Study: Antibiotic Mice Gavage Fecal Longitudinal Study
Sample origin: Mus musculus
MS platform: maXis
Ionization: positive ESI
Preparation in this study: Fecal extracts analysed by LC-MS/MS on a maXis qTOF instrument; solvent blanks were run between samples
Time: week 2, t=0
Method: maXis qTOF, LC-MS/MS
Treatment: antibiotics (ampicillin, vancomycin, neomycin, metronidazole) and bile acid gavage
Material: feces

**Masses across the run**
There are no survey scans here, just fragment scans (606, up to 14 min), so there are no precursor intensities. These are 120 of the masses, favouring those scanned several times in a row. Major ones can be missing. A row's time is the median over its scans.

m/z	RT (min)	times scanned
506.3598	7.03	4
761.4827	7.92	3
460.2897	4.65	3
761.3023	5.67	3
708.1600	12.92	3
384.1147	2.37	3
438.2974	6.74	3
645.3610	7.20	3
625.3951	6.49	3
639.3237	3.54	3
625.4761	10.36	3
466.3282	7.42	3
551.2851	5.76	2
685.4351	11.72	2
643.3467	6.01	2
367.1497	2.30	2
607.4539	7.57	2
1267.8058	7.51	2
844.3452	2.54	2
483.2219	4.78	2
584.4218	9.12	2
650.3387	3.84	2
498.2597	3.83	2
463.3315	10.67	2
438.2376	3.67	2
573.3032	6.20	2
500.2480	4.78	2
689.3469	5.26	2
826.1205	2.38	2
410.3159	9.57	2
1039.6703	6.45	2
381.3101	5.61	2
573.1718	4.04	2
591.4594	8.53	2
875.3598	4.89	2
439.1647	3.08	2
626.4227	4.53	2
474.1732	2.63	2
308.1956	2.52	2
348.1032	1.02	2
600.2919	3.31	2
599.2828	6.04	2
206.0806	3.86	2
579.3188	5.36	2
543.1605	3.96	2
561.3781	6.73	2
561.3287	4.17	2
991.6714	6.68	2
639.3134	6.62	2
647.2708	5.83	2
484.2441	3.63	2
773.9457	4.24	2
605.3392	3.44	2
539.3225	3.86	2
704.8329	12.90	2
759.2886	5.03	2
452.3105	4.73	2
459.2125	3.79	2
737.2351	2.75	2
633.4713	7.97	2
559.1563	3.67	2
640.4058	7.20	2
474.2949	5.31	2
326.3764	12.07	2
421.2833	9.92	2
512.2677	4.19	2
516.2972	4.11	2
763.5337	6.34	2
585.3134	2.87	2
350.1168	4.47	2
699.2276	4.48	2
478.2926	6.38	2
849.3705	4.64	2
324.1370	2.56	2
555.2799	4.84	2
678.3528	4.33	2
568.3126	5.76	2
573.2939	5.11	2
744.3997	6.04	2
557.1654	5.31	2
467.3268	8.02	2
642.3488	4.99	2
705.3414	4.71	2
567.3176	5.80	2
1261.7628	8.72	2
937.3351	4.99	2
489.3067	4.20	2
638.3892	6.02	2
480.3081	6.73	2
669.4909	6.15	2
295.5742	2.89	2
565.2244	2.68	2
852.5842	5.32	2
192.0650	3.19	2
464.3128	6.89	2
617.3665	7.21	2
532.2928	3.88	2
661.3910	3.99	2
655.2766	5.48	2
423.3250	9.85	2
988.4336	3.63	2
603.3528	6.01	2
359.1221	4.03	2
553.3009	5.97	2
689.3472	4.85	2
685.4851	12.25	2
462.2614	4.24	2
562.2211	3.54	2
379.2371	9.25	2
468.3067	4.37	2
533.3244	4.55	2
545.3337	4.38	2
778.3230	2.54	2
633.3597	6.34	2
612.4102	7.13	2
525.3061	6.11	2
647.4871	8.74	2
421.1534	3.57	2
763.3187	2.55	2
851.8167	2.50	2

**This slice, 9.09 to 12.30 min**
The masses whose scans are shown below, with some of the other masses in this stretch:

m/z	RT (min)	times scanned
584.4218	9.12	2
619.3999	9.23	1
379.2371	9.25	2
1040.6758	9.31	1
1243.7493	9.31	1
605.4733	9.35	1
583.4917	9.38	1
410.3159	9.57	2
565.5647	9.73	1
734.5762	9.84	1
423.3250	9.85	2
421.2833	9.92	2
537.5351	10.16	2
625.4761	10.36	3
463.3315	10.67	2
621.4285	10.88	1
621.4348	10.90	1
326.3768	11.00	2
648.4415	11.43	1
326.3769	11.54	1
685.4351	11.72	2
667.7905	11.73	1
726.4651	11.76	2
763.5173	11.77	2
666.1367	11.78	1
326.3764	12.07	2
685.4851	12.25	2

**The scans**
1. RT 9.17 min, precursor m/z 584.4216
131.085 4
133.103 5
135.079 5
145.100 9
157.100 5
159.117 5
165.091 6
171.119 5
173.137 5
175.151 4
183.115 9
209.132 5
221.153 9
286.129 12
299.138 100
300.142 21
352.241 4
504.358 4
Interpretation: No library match. Formula: undetermined. By mass alone: 165.091 C10H13O2+, 159.117 C12H15+, 145.100 C11H13+.

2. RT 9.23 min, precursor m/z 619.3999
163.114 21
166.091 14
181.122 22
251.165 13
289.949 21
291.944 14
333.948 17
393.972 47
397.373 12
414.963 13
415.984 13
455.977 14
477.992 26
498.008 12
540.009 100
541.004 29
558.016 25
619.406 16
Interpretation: Ion formula probably C39H55O6+. This spectrum alone may not be enough to confirm it. Much of the strong signal is not assigned to this ion.

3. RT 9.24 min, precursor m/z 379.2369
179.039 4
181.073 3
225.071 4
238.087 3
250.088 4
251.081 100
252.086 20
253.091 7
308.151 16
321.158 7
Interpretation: C24H31N2O2+; most likely C24H30N2O2 as [M+H]+. No structure assigned. (p = 0.96).
Chance of each structure for C24H30N2O2 [M+H]+:
  1,4-bis(pentylamino)anthracene-9,10-dione, CCCCCNc1ccc(NCCCCC)c2c1C(=O)c1ccccc1C2=O 0.51
  1,4-bis(3-methylbutylamino)anthracene-9,10-dione, CC(C)CCNc1ccc(NCCC(C)C)c2c1C(=O)c1ccccc1C2=O 0.10
  something else 0.39
Peaks:
  251.081 = C15H11N2O2+
  308.151 = C19H20N2O2+•
  321.158 = C20H21N2O2+ loss of C4H10

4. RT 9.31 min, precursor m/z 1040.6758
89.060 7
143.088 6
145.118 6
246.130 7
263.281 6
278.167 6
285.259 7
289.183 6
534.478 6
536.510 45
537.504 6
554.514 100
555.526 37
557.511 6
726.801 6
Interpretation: Ion formula probably C52H98NO19+. Much of the strong signal is not assigned to this ion.

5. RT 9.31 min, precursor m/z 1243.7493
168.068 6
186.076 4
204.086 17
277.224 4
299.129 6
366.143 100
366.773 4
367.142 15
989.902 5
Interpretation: Ion formula probably C60H111N2O24+. A better scan would help confirm this. (p = 0.69).
Chance of each structure for C60H110N2O24 [M+H]+:
  GA1 t18:0/16:1, CCCCCCCCCC=CCCCCC(=O)NC(COC1OC(CO)C(OC2OC(CO)C(OC3OC(CO)C(O)C(OC4OC(CO)C(O)C(O)C4O)C3NC(C)=O)C(O)C2O)C(O)C1O)C(O)C(O)CCCCCCCCCCCCCC 0.11
  Gb4Cer t18:0/16:1, CCCCCCC=CCCCCCCCC(=O)NC(COC1OC(CO)C(OC2OC(CO)C(OC3OC(CO)C(O)C(OC4OC(CO)C(O)C(O)C4NC(C)=O)C3O)C(O)C2O)C(O)C1O)C(O)C(O)CCCCCCCCCCCCCC 0.07
  iGb4Cer t18:0/16:1, CCCCCCC=CCCCCCCCC(=O)NC(COC1OC(CO)C(OC2OC(CO)C(O)C(OC3OC(CO)C(O)C(OC4OC(CO)C(O)C(O)C4NC(C)=O)C3O)C2O)C(O)C1O)C(O)C(O)CCCCCCCCCCCCCC 0.03
  something else 0.79
Peaks:
  186.076 = C8H12NO4+
  204.086 = C8H14NO5+
  366.143 = C17H22N2O7+•
  367.142 = C24H19N2O2+

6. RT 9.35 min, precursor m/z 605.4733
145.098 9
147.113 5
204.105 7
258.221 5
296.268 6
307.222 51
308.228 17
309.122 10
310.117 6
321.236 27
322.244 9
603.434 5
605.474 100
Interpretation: Ion formula probably C35H66NaO6+. A better scan would help confirm this.

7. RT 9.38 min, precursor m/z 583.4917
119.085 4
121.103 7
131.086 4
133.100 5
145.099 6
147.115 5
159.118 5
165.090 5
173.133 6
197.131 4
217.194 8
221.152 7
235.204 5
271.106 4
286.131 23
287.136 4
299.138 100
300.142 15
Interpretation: Ion formula probably C35H67O6+. This ion alone may not settle the call. Much of the strong signal is not assigned to this ion.

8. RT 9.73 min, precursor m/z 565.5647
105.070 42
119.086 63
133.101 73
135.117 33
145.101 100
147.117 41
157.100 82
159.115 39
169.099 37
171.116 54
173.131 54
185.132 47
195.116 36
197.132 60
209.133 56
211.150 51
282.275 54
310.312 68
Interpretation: The ion is C36H73N2O2+. A better scan would help confirm this.

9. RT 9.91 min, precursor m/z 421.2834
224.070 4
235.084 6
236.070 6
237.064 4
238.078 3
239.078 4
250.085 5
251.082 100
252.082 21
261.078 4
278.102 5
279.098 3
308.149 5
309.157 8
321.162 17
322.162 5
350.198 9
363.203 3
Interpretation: [M+H]+ of C27H36N2O2; a weak lead is 1-(2-ethylhexylamino)-4-(pentylamino)anthracene-9,10-dione, CCCCCNc1ccc(NCC(CC)CCCC)c2c1C(=O)c1ccccc1C2=O or something close to it. A better scan would help confirm this. (p = 0.51).
Chance of each structure for C27H36N2O2 [M+H]+:
  1-(2-ethylhexylamino)-4-(pentylamino)anthracene-9,10-dione, CCCCCNc1ccc(NCC(CC)CCCC)c2c1C(=O)c1ccccc1C2=O 0.07
  CCCCC(CC)CNc1ccc(NCCC(C)C)c2c1C(=O)c1ccccc1C2=O 0.03
  CCCCCCCCNc1ccc(NCCCCC)c2c1C(=O)c1ccccc1C2=O (in silico) 0.03
  something else 0.87
Peaks:
  236.070 = C15H10NO2+
  250.085 = C16H12NO2+
  251.082 = C15H11N2O2+

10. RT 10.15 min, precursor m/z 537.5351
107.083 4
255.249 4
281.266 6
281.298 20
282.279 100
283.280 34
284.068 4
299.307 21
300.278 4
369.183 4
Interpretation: C34H69N2O2+; most likely C34H68N2O2 as [M+H]+. No structure assigned. A better scan would help confirm this. (p = 0.93).
Chance of each structure for C34H68N2O2 [M+H]+:
  N-[2-(hexadecanoylamino)ethyl]hexadecanamide, CCCCCCCCCCCCCCCC(=O)NCCNC(=O)CCCCCCCCCCCCCCC 0.45
  something else 0.55
Peaks:
  282.279 = C18H36NO+

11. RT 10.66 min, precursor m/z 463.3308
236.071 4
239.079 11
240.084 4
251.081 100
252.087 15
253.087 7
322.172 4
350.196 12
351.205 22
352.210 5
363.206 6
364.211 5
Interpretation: C30H43N2O2+; most likely C30H42N2O2 as [M+H]+. No structure assigned. A better scan would help confirm this. (p = 0.86).
Chance of each structure for C30H42N2O2 [M+H]+:
  1,4-bis(2-ethylhexylamino)anthracene-9,10-dione, CCCCC(CC)CNc1ccc(NCC(CC)CCCC)c2c1C(=O)c1ccccc1C2=O 0.15
  1,4-bis(octylamino)anthracene-9,10-dione, CCCCCCCCNc1ccc(NCCCCCCCC)c2c1C(=O)c1ccccc1C2=O 0.12
  something else 0.73
Peaks:
  251.081 = C15H11N2O2+
  351.205 = C22H27N2O2+
  363.206 = C23H27N2O2+

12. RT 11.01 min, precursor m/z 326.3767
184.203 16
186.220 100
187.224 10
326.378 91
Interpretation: The ion is C22H48N+. A better scan would help confirm this.

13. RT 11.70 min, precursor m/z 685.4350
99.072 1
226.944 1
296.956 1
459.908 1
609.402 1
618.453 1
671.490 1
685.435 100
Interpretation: Ion formula probably C42H63NaO4P+. This ion alone may not settle the call.

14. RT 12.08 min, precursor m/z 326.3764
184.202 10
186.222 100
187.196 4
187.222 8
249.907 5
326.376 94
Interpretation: The ion is C22H48N+. A better scan would help confirm this.

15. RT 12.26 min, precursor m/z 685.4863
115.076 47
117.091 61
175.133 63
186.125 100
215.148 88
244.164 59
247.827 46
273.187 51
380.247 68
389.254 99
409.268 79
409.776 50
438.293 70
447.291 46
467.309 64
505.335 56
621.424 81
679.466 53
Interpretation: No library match. Formula: undetermined. By mass alone: 117.091 C6H13O2+, 115.076 C6H11O2+.

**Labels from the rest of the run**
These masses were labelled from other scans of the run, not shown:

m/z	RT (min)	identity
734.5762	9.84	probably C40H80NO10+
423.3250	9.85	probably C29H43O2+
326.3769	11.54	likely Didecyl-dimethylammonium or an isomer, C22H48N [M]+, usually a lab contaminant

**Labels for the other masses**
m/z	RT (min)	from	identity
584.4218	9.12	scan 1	unknown
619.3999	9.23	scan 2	tentatively C39H55O6+ (the spectrum may be mixed)
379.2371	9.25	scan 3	probably C24H30N2O2 [M+H]+
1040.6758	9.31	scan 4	tentatively C52H98NO19+ (the spectrum may be mixed)
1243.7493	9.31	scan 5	tentatively C60H111N2O24+
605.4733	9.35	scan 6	tentatively C35H66NaO6+
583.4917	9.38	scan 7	tentatively C35H67O6+ (the spectrum may be mixed)
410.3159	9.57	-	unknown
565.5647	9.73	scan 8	probably C36H73N2O2+
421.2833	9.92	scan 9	tentatively 1-(2-ethylhexylamino)-4-(pentylamino)anthracene-9,10-dione or an isomer, C27H36N2O2 [M+H]+, usually a lab contaminant
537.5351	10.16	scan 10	probably C34H68N2O2 [M+H]+
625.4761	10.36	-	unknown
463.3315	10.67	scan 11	probably C30H42N2O2 [M+H]+
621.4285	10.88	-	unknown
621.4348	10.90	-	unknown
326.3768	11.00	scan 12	probably C22H48N+
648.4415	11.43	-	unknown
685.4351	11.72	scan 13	tentatively C42H63NaO4P+
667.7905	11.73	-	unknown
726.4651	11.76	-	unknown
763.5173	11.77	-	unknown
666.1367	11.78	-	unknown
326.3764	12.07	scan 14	probably C22H48N+
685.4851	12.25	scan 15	unknown